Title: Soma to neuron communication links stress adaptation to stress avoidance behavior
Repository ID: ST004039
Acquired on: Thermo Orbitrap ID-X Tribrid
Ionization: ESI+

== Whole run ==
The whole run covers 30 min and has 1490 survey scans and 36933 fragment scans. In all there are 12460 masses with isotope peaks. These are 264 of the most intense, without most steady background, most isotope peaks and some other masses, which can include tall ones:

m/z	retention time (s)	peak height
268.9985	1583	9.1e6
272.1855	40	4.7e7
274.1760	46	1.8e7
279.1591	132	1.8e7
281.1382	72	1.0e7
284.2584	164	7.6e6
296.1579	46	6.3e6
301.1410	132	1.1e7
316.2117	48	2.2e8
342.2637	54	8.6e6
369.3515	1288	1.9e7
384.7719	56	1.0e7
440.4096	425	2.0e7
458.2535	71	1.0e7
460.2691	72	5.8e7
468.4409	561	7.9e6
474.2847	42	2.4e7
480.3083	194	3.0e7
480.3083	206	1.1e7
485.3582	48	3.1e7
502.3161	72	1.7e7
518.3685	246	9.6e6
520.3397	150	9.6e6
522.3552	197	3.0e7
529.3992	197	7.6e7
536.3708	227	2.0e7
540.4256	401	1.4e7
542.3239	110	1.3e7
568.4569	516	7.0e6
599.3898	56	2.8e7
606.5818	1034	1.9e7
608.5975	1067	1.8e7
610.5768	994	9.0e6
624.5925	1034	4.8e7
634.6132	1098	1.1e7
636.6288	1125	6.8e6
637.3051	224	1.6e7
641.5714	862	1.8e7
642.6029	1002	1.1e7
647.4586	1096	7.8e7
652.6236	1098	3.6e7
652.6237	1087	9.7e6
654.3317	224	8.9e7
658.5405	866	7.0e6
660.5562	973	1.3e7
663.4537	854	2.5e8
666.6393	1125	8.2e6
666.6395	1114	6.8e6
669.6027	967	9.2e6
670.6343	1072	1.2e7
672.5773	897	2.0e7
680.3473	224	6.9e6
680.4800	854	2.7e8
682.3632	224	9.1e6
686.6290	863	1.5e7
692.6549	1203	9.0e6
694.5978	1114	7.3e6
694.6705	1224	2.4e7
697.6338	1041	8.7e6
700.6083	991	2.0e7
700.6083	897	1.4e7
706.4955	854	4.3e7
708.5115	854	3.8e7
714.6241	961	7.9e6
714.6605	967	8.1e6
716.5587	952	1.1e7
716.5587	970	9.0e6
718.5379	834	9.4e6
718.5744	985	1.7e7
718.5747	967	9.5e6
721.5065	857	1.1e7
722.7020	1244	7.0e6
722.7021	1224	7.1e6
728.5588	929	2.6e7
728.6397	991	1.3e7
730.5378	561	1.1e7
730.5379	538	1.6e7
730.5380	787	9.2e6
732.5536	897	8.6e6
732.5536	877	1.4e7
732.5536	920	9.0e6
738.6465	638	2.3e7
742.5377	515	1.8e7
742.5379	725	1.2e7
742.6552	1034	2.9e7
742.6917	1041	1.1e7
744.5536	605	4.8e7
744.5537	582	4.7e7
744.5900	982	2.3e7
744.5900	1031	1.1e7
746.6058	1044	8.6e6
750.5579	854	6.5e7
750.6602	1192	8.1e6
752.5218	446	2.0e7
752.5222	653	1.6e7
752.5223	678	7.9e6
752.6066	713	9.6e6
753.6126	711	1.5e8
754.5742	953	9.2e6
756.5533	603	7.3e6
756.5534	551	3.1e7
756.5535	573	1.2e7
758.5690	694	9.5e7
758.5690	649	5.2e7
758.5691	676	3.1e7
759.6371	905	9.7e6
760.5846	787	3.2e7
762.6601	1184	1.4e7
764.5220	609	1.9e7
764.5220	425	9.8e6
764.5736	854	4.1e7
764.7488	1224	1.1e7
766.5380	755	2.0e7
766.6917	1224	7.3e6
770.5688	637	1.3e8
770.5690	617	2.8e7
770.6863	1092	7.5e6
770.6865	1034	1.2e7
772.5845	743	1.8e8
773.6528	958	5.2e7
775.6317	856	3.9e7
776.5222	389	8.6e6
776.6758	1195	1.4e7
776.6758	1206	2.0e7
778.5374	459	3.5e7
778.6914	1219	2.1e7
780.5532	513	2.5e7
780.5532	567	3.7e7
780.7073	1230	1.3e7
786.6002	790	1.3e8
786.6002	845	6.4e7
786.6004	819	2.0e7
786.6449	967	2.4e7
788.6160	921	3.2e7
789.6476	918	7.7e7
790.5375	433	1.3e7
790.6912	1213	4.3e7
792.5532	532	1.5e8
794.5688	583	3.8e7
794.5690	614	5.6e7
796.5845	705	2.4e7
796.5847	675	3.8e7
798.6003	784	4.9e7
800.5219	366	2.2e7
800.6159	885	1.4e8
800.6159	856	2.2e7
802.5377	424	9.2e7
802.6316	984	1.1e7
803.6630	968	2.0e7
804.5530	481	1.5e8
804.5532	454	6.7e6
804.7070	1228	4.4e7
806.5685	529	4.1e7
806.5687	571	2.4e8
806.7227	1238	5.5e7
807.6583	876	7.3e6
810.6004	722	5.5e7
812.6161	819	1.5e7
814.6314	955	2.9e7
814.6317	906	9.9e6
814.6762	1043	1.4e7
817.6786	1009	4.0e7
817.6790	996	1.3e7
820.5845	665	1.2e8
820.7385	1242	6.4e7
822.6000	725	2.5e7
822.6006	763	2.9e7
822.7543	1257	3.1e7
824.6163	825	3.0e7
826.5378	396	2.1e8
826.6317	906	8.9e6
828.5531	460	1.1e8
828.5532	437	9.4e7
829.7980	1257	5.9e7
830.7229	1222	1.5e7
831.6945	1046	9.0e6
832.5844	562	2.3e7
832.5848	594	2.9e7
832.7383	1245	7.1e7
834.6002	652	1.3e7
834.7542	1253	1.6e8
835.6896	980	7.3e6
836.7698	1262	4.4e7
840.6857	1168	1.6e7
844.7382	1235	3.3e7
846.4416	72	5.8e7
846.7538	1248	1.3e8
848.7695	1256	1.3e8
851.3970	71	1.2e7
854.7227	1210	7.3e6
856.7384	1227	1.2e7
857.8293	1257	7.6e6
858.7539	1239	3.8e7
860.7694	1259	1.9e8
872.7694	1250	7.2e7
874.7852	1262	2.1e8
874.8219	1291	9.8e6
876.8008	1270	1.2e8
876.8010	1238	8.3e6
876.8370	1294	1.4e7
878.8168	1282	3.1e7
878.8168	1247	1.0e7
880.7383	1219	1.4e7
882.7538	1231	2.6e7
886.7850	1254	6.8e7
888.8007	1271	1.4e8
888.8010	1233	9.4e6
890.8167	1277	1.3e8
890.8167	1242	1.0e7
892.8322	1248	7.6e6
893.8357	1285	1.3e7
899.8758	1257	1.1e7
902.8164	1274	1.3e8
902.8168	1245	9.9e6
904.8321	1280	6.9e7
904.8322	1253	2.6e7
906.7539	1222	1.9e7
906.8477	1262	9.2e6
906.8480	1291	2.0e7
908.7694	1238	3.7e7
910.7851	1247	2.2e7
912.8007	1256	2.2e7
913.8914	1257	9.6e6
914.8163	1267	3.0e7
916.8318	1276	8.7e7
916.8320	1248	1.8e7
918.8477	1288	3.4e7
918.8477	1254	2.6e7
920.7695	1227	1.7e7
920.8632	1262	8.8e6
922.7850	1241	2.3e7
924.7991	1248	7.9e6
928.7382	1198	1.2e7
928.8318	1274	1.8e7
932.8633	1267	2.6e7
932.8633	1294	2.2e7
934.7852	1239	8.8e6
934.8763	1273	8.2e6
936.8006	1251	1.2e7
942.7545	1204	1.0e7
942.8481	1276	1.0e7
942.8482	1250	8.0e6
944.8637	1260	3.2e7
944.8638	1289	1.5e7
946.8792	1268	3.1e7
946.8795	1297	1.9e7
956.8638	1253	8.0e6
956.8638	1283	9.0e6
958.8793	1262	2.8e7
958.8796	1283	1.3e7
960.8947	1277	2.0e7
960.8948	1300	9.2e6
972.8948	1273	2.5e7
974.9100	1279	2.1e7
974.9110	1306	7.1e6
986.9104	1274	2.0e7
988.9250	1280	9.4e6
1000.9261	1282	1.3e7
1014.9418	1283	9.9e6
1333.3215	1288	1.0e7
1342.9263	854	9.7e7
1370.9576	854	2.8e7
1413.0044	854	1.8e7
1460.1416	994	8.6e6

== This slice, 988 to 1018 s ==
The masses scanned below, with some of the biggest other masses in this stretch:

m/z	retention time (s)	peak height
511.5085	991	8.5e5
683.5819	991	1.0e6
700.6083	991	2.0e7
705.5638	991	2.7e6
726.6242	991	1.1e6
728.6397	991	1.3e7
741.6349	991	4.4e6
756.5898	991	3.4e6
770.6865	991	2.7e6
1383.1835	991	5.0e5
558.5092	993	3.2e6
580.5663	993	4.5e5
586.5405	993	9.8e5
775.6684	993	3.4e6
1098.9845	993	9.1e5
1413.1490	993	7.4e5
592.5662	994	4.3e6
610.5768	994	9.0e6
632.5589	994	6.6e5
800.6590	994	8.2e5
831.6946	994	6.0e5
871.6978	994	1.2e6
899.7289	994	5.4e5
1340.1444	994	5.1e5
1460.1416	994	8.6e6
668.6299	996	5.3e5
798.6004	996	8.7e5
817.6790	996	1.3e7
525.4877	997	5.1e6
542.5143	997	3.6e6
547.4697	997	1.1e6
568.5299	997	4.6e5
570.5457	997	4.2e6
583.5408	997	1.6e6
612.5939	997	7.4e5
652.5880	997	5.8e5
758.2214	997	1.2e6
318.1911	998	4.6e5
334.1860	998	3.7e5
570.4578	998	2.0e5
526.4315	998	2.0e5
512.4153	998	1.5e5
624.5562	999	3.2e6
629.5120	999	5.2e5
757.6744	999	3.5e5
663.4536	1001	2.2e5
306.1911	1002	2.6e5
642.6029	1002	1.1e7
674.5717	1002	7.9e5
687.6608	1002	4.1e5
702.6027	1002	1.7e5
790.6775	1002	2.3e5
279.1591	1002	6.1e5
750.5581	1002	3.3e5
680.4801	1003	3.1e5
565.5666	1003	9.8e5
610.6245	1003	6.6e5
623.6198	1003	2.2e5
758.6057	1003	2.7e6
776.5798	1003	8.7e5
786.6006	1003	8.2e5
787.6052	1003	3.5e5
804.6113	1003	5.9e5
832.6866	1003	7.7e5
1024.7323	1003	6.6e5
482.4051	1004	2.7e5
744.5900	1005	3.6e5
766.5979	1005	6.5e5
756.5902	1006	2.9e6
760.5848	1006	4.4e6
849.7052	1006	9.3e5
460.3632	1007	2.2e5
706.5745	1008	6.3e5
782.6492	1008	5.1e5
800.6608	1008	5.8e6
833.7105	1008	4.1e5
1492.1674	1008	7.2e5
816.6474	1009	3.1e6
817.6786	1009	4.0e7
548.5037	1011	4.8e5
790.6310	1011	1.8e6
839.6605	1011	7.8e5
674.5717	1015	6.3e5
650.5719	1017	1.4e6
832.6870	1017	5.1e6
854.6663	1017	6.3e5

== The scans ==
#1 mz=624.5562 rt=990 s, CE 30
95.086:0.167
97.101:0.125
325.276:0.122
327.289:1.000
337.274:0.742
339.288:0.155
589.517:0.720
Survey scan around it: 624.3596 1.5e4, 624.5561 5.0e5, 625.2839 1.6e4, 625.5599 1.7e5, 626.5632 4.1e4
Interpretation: Level 3: DG 17:0_18:2 | C38H70O5 | [M+NH4]+. Double-bond positions are not determined.
Annotated peaks: 95.086 C7H11+; 97.101 C7H13+; 325.276 C23H35N+•; 327.289 C20H39O3+; 339.288 C21H39O3+; 589.517 C38H69O4+

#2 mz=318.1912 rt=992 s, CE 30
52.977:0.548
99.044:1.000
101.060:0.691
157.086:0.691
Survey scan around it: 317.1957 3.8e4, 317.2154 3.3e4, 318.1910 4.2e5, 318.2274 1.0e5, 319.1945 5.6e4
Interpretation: Composition C15H28NO6+; not identified further. This scan alone may not settle the call. Confidence 0.93.
Ranked candidates for C15H24O6 [M+NH4]+: C=CC(=O)OCCOCC(C)(C)COCCOC(=O)C=C: 0.10; other: 0.90
Annotated peaks: 99.044 C5H7O2+; 101.060 C5H9O2+; 157.086 C8H13O3+

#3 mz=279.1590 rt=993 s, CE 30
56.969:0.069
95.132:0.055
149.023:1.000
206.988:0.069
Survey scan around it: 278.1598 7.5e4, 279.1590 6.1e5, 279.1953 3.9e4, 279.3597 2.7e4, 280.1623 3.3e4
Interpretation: Ion formula probably C16H23O4+. Confidence 0.89. Class: Benzene and substituted derivatives.
Ranked candidates for C16H22O4 [M+H]+: Dibutyl phthalate, CCCCOC(=O)c1ccccc1C(=O)OCCCC: 0.26; Octyl hydrogen phthalate, CCCCCCCCOC(=O)c1ccccc1C(=O)O: 0.04; Diisobutyl phthalate, CC(C)COC(=O)c1ccccc1C(=O)OCC(C)C: 0.04; MEHP, CCCCC(CC)COC(=O)c1ccccc1C(=O)O: 0.03; other: 0.63
Annotated peaks: 149.023 C8H5O3+

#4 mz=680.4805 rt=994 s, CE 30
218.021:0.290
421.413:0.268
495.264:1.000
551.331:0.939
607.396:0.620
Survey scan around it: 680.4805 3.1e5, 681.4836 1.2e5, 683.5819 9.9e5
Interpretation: Ion formula probably C42H67NO4P+. This scan alone may not settle the call.

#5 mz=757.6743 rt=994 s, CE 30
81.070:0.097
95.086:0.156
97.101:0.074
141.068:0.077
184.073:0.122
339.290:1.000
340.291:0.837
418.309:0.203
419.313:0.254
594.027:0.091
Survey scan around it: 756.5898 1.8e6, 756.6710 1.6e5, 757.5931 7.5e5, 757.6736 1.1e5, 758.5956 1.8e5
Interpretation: Likely siloxane background ion. This scan alone may not settle the call. Confidence 0.93. The spectrum may be mixed.

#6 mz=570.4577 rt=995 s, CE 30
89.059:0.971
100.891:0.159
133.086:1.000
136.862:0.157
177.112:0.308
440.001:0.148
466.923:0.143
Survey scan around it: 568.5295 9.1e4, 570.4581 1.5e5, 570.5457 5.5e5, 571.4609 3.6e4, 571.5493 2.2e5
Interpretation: Ion C29H64NO9+, likely [M+NH4]+ of C29H60O9; structure open. Confidence 0.92. Class: Organooxygen compounds.
Ranked candidates for C29H60O9 [M+NH4]+: CCCCCCCCCCCC(C)OCCOCCOCCOCCOCCOCCOCCOCCO: 0.26; CCCCCCCCCCCCCOCCOCCOCCOCCOCCOCCOCCOCCO: 0.14; CCCCCCCCCCC(CC)OCCOCCOCCOCCOCCOCCOCCOCCO (in silico): 0.04; CCCCCCC(CCCCCC)OCCOCCOCCOCCOCCOCCOCCOCCO (in silico): 0.03; other: 0.53
Annotated peaks: 89.059 C4H9O2+; 133.086 C6H13O3+; 177.112 C8H17O4+

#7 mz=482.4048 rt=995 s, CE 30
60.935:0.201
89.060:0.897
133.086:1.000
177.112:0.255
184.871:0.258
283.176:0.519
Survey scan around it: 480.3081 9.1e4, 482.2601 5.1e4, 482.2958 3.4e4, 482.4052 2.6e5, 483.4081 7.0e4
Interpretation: Ion C25H56NO7+, likely [M+NH4]+ of C25H52O7; structure open. Confidence 0.92. Class: Organooxygen compounds.
Ranked candidates for C25H52O7 [M+NH4]+: CCCCCCCCCCCCCOCCOCCOCCOCCOCCOCCO: 0.28; CCCCCCCCCCCC(C)OCCOCCOCCOCCOCCOCCO (in silico): 0.06; other: 0.66

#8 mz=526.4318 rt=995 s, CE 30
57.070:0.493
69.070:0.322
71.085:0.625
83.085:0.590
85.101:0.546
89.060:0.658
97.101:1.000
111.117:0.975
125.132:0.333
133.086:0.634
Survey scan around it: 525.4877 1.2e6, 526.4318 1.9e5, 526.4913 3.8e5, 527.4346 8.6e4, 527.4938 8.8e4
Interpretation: Ion C27H60NO8+, likely [M+NH4]+ of C27H56O8; structure open. Confidence 0.97.
Ranked candidates for C27H56O8 [M+NH4]+: CCCCCCCCCCCCCOCCOCCOCCOCCOCCOCCOCCO: 0.18; CC(C)CCCCCCCCCCOCCOCCOCCOCCOCCOCCOCCO: 0.14; other: 0.68
Annotated peaks: 57.070 C4H9+; 69.070 C5H9+; 71.085 C5H11+; 83.085 C6H11+; 85.101 C6H13+; 97.101 C7H13+; 111.117 C8H15+; 125.132 C9H17+

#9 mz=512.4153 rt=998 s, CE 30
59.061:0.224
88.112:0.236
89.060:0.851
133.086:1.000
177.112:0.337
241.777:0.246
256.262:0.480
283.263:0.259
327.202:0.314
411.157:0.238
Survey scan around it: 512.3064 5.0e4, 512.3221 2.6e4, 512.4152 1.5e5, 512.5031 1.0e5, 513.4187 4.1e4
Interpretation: Composition C26H58NO8+; not identified further. Confidence 0.99. Class: Organooxygen compounds.
Annotated peaks: 89.060 C4H9O2+; 133.086 C6H13O3+; 177.112 C8H17O4+; 256.262 C16H34NO+; 327.202 C14H31O8+

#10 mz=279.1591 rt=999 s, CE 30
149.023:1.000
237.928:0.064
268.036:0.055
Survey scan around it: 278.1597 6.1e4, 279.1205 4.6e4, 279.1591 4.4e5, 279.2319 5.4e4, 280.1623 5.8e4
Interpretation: Composition C16H23O4+; not identified further. Confidence 0.90. Class: Benzene and substituted derivatives.
Ranked candidates for C16H22O4 [M+H]+: Dibutyl phthalate, CCCCOC(=O)c1ccccc1C(=O)OCCCC: 0.26; Diisobutyl phthalate, CC(C)COC(=O)c1ccccc1C(=O)OCC(C)C: 0.05; Octyl hydrogen phthalate, CCCCCCCCOC(=O)c1ccccc1C(=O)O: 0.05; MEHP, CCCCC(CC)COC(=O)c1ccccc1C(=O)O: 0.03; other: 0.61
Annotated peaks: 149.023 C8H5O3+

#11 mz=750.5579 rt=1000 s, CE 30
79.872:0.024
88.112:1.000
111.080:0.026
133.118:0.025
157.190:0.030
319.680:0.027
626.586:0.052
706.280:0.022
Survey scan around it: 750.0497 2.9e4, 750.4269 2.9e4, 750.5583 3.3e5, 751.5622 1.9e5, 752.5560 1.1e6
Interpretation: Low-mass fragments fit 88.112 C5H14N+. Formula candidates: C47H77NO4P+, score 0.11.

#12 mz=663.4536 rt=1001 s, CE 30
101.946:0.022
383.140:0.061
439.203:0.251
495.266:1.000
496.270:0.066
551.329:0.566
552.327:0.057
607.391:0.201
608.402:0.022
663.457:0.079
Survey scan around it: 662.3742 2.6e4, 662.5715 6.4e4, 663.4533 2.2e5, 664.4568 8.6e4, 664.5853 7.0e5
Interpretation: Tris(2,4-di-tert-butylphenyl)phosphate, C42H63O4P, [M+H]+, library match (level 2). SMILES CC(C)(C)c1ccc(OP(=O)(Oc2ccc(C(C)(C)C)cc2C(C)(C)C)Oc2ccc(C(C)(C)C)cc2C(C)(C)C)c(C(C)(C)C)c1. (Organic acids and derivatives / Organic phosphoric acids and derivatives).
Annotated peaks: 383.140 C22H24O4P+; 439.203 C26H32O4P+; 495.266 C30H40O4P+; 551.329 C34H48O4P+; 607.391 C38H56O4P+; 663.457 C42H64O4P+ precursor

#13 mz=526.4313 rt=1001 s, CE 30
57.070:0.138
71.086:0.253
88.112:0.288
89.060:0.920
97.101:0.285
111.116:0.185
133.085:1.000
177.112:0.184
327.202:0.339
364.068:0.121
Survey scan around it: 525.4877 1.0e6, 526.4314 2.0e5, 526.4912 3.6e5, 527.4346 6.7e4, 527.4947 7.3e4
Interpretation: Composition C27H60NO8+; not identified further. Confidence 0.94. Class: Organooxygen compounds.
Annotated peaks: 57.070 C4H9+; 71.086 C5H11+; 97.101 C7H13+; 111.116 C8H15+; 327.202 C14H31O8+

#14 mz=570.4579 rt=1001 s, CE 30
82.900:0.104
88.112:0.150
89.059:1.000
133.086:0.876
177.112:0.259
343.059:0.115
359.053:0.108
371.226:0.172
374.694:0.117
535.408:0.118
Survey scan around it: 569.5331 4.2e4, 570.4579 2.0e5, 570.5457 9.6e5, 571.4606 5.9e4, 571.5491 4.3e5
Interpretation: Ion C29H64NO9+, likely [M+NH4]+ of C29H60O9; structure open. Confidence 0.93. Class: Organooxygen compounds.
Ranked candidates for C29H60O9 [M+NH4]+: CCCCCCCCCCCC(C)OCCOCCOCCOCCOCCOCCOCCOCCO: 0.26; CCCCCCCCCCCCCOCCOCCOCCOCCOCCOCCOCCOCCO: 0.14; CCCCCCCCCCC(CC)OCCOCCOCCOCCOCCOCCOCCOCCO (in silico): 0.04; CCCCCCC(CCCCCC)OCCOCCOCCOCCOCCOCCOCCOCCO (in silico): 0.03; other: 0.53
Annotated peaks: 89.059 C4H9O2+; 133.086 C6H13O3+; 177.112 C8H17O4+

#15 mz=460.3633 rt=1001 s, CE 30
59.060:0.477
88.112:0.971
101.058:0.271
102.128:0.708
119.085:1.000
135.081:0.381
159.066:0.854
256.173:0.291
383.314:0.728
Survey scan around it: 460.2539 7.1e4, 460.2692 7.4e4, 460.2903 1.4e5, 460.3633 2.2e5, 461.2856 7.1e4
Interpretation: Composition C25H50NO6+; not identified further. Confidence 0.96.
Annotated peaks: 119.085 C9H11+; 159.066 C7H11O4+

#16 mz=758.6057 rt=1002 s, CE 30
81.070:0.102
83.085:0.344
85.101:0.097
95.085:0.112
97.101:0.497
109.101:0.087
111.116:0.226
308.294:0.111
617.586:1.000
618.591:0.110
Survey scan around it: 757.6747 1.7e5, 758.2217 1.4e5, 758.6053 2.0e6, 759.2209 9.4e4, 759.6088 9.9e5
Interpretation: Lipid PE O-38:2 (C43H84NO7P, [M+H]+); chains and positions are not fixed. Confidence 0.95.
Annotated peaks: 81.070 C6H9+; 83.085 C6H11+; 85.101 C6H13+; 95.085 C7H11+; 97.101 C7H13+; 109.101 C8H13+; 111.116 C8H15+; 308.294 C20H38NO+; 617.586 C41H77O3+

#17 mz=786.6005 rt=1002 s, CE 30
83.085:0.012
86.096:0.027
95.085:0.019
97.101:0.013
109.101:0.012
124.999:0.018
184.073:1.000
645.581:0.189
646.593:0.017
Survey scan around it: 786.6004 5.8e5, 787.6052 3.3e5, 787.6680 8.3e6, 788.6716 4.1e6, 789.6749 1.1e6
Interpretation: Composition C44H85NO8P+; not identified further. Confidence 1.00. Class: Glycerophospholipids.
Annotated peaks: 184.073 C5H15NO4P+; 645.581 C42H77O4+

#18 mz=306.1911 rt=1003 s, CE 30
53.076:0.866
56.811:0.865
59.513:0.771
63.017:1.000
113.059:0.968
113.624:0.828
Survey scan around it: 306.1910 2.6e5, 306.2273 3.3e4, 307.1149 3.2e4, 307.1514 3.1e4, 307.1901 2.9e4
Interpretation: Ion formula probably C14H28NO6+. This scan alone may not settle the call. Some main peaks are unassigned, so the spectrum may be mixed.

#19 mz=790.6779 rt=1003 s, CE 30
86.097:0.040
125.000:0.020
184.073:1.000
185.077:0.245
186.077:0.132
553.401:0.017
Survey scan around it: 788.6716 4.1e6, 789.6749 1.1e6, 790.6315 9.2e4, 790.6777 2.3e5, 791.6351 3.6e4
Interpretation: Ion formula probably C44H93N3O6P+. This ion alone may not settle the call. Confidence 0.73.
Annotated peaks: 86.097 C5H12N+; 184.073 C5H15NO4P+

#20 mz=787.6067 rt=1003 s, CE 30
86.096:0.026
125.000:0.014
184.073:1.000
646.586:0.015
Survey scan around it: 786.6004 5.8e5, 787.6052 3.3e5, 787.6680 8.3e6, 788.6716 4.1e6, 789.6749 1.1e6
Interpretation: Composition C44H85NO8P+; not identified further. Confidence 0.95. Class: Glycerophospholipids. The selected precursor is its M+1 isotope peak. The spectrum may be mixed.

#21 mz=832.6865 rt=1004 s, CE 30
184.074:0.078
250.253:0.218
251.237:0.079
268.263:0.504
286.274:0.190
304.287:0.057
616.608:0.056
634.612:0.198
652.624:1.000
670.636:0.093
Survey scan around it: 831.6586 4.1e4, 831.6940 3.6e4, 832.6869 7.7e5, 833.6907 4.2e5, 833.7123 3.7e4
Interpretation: Ion C47H94NO10+, likely [M+H]+ of C47H93NO10; structure open. Confidence 0.99. Class: Sphingolipids.
Annotated peaks: 250.253 C17H32N+; 251.237 C17H31O+; 268.263 C17H34NO+; 286.274 C17H36NO2+; 634.612 C41H80NO3+; 652.624 C41H82NO4+

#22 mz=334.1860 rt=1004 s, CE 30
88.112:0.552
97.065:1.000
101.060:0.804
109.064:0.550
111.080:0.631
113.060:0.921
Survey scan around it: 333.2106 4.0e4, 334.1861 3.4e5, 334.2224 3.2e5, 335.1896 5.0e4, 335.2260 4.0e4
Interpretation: Composition C15H28NO7+; not identified further. Confidence 0.97.
Annotated peaks: 97.065 C6H9O+; 101.060 C5H9O2+; 109.064 C7H9O+; 111.080 C7H11O+; 113.060 C6H9O2+

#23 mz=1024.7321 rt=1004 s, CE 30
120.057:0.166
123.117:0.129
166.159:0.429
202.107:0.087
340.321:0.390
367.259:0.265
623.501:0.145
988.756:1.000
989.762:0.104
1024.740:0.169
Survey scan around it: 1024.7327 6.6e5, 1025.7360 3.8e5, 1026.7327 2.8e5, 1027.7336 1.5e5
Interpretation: Mass differences fit HCl to 988.756. Low-mass fragments fit 166.159 C11H20N+, 123.117 C9H15+.

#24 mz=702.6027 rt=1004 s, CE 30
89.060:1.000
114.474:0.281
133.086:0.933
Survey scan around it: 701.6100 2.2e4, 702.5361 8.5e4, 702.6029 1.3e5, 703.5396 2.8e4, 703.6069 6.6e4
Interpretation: Ion formula probably C44H80NO5+. This scan alone may not settle the call. Confidence 0.77. The spectrum may be mixed.
Ranked candidates for C44H79NO5 [M+H]+: Aramchol, CCCCCCCCCCCCCCCCCCCC(=O)NC1CCC2(C)C(C1)CC(O)C1C2CC(O)C2(C)C(C(C)CCC(=O)O)CCC12: 0.14; other: 0.86

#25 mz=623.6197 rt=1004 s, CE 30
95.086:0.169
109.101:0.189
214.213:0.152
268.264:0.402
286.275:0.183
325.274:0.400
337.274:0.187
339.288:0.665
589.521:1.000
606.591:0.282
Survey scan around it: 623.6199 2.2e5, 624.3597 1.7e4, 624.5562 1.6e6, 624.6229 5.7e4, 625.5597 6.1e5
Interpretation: Mass differences fit NH3 to 606.591. Low-mass fragments fit 109.101 C8H13+.

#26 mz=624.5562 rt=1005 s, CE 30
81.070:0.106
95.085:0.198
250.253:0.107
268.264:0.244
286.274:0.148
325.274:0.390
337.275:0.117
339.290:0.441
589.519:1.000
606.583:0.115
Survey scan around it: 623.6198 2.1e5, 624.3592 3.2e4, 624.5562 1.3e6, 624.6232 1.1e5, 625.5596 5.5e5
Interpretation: DG 17:1_18:1, C38H70O5, [M+NH4]+; diacylglycerol by its class-specific fragments.
Annotated peaks: 81.070 C6H9+; 95.085 C7H11+; 250.253 C17H32N+; 286.274 C17H36NO2+; 339.290 C21H39O3+; 589.519 C38H69O4+

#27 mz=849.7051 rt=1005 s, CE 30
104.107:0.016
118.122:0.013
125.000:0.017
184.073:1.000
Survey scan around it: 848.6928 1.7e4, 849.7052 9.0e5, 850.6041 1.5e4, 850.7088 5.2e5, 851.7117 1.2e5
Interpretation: Composition C47H98N2O8P+; not identified further. Confidence 0.95.
Annotated peaks: 184.073 C5H15NO4P+

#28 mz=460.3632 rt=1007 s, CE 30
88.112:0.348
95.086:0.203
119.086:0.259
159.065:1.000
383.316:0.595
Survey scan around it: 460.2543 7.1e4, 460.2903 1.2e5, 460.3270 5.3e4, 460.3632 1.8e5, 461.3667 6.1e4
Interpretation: Composition C25H50NO6+; not identified further. Confidence 0.96.
Annotated peaks: 95.086 C7H11+; 119.086 C9H11+; 159.065 C7H11O4+

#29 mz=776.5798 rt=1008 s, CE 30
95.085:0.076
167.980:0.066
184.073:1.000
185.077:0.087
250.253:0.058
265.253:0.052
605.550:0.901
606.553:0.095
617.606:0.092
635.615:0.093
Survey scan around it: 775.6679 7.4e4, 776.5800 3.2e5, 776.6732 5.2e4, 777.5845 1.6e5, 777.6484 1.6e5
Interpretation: Lipid PS O-36:1 (C42H82NO9P, [M+H]+); chains and positions are not fixed. Confidence 0.93.
Annotated peaks: 95.085 C7H11+; 184.073 C5H15NO4P+; 250.253 C17H32N+; 265.253 C18H33O+; 605.550 C39H73O4+

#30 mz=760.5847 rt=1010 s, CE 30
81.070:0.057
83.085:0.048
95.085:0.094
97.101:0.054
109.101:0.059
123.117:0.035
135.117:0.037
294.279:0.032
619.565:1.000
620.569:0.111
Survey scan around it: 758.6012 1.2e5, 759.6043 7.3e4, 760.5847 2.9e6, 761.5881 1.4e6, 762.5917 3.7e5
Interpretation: Level 3: PE 37:1 | C42H82NO8P | [M+H]+.
Annotated peaks: 81.070 C6H9+; 83.085 C6H11+; 95.085 C7H11+; 97.101 C7H13+; 109.101 C8H13+; 619.565 C40H75O4+

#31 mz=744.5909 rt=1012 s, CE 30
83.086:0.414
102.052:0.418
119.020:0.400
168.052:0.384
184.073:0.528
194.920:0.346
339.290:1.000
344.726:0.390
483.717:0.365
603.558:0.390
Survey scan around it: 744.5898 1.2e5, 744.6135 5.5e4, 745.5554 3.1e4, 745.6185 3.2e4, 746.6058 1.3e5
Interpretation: Level 3: PC O-34:2 | C42H82NO7P | [M+H]+. Only the total of carbons and double bonds is known.
Annotated peaks: 83.086 C6H11+; 184.073 C5H15NO4P+; 603.558 C39H73NO3+•

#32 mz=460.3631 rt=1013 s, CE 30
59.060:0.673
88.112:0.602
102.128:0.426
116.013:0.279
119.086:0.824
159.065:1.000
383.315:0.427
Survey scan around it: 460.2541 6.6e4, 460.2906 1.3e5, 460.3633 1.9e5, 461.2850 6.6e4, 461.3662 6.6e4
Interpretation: Composition C25H50NO6+; not identified further. Confidence 0.96.
Annotated peaks: 119.086 C9H11+; 159.065 C7H11O4+; 383.315 C23H43O4+

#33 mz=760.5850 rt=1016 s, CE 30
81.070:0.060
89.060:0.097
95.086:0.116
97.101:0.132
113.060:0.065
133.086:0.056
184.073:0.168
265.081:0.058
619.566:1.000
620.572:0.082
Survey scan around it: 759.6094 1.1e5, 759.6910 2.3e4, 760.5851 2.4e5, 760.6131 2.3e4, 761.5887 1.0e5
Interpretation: Composition C42H83NO8P+; not identified further. Confidence 1.00. Class: Glycerophospholipids.
Annotated peaks: 81.070 C6H9+; 95.086 C7H11+; 97.101 C7H13+; 113.060 C6H9O2+; 184.073 C5H15NO4P+; 619.566 C40H75O4+

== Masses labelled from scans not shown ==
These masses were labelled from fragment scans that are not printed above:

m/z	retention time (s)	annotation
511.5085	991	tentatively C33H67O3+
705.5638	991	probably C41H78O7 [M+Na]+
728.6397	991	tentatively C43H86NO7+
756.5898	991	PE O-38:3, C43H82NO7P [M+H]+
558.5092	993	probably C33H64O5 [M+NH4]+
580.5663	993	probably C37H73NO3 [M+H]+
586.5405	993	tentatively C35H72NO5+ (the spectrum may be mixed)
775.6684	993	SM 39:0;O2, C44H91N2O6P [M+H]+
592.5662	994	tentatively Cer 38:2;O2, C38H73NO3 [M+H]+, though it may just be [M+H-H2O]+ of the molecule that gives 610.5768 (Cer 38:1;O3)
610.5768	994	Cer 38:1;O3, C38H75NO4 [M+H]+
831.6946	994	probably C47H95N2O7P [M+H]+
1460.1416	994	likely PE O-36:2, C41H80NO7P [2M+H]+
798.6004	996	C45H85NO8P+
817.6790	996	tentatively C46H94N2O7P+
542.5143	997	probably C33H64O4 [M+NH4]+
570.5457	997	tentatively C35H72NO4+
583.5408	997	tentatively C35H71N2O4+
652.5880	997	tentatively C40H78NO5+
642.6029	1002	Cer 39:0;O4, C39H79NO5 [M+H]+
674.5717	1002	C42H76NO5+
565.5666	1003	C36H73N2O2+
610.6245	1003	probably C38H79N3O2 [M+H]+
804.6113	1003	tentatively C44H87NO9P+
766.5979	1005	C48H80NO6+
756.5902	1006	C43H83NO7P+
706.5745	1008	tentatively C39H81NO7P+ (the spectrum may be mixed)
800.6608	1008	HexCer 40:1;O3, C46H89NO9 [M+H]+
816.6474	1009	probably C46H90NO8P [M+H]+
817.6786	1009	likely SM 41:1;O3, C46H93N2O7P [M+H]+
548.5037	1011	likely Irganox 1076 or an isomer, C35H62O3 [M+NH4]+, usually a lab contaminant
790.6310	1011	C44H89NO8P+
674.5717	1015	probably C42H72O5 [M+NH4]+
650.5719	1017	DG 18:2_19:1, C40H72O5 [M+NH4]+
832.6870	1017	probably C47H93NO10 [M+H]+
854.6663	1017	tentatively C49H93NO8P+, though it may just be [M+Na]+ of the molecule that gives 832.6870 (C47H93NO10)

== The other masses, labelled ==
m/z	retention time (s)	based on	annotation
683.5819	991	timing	probably [M+H]+ of the molecule that gives 705.5638 (C41H78O7)
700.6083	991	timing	probably [M+NH4]+ of the molecule that gives 705.5638 (C41H78O7)
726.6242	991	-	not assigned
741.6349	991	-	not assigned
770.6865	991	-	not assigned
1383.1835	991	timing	probably [2M+NH4]+ of the molecule that gives 705.5638 (C41H78O7)
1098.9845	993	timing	probably [2M+NH4]+ of the molecule that gives 558.5092 (C33H64O5)
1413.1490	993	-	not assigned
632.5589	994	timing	probably [M+Na]+ of the molecule that gives 610.5768 (Cer 38:1;O3)
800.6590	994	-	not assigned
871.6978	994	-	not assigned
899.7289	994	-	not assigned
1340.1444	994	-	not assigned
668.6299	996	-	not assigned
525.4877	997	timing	probably [M+H]+ of the molecule that gives 542.5143 (C33H64O4)
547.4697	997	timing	probably [M+Na]+ of the molecule that gives 542.5143 (C33H64O4)
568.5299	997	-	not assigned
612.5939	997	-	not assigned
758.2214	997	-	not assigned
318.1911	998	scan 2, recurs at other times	probably C15H28NO6+ (perhaps background, or a peak's tail)
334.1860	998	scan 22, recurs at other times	C15H28NO7+ (perhaps background, or a peak's tail)
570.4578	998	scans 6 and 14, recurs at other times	probably C29H60O9 [M+NH4]+ (perhaps background, or a peak's tail)
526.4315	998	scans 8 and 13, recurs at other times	probably C27H56O8 [M+NH4]+ (perhaps background, or a peak's tail)
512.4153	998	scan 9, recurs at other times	C26H58NO8+ (perhaps background, or a peak's tail)
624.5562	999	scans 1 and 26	DG 17:0_18:2, C38H70O5 [M+NH4]+
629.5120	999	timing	probably [M+Na]+ of the molecule that gives 624.5562 (DG 17:0_18:2)
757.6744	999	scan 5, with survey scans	probably an isotope peak of 756.6711
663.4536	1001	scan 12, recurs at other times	putatively Tris(2,4-di-tert-butylphenyl)phosphate, C42H63O4P [M+H]+, usually a lab contaminant (perhaps background, or a peak's tail)
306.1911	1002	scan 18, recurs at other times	tentatively C14H28NO6+ (the spectrum may be mixed) (perhaps background, or a peak's tail)
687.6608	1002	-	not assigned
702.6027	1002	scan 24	tentatively C44H80NO5+ (the spectrum may be mixed)
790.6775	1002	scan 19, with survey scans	probably an isotope peak of 787.6683, and not the ion that its scan alone suggests
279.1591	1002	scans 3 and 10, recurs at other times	tentatively C16H23O4+ (perhaps background, or a peak's tail)
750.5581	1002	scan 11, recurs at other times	not assigned (perhaps background, or a peak's tail)
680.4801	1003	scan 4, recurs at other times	tentatively C42H67NO4P+ (perhaps background, or a peak's tail)
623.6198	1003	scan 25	not assigned
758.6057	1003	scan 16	PE O-38:2, C43H84NO7P [M+H]+
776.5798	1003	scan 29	PS O-36:1, C42H82NO9P [M+H]+
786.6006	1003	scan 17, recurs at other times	C44H85NO8P+ (perhaps background, or a peak's tail)
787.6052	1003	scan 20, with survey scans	probably an isotope peak of 786.6006
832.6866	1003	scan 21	probably C47H93NO10 [M+H]+
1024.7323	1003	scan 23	not assigned
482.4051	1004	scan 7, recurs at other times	probably C25H52O7 [M+NH4]+ (perhaps background, or a peak's tail)
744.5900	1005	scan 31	PC O-34:2, C42H82NO7P [M+H]+
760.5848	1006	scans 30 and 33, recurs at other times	PE 37:1, C42H82NO8P [M+H]+ (perhaps background, or a peak's tail)
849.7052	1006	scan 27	C47H98N2O8P+
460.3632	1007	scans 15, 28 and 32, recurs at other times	C25H50NO6+ (perhaps background, or a peak's tail)
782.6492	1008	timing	probably [M+H-H2O]+ of the molecule that gives 800.6608 (HexCer 40:1;O3)
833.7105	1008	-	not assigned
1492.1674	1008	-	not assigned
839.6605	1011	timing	probably [M+Na]+ of the molecule that gives 817.6786 (likely SM 41:1;O3)

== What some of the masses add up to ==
- At 991 s, 4 masses probably come from one molecule, C41H78O7: 705.5638 [M+Na]+, 683.5819 [M+H]+, 700.6083 [M+NH4]+ and 1383.1835 [2M+NH4]+.
- At 993 s, 2 masses probably come from one molecule, C33H64O5: 558.5092 [M+NH4]+ and 1098.9845 [2M+NH4]+.
- At 994 s, 2 masses probably come from one molecule, Cer 38:1;O3 (C38H75NO4): 610.5768 [M+H]+ and 632.5589 [M+Na]+.
- At 997 s, 3 masses probably come from one molecule, C33H64O4: 542.5143 [M+NH4]+, 525.4877 [M+H]+ and 547.4697 [M+Na]+.
- At 999 s, 2 masses probably come from one molecule, DG 17:0_18:2 (C38H70O5): 624.5562 [M+NH4]+ and 629.5120 [M+Na]+.
- At 1008 s, 2 masses probably come from one molecule, HexCer 40:1;O3 (C46H89NO9): 800.6608 [M+H]+ and 782.6492 [M+H-H2O]+.
- At 1009 s, 2 masses probably come from one molecule, likely SM 41:1;O3 (C46H93N2O7P): 817.6786 [M+H]+ and 839.6605 [M+Na]+.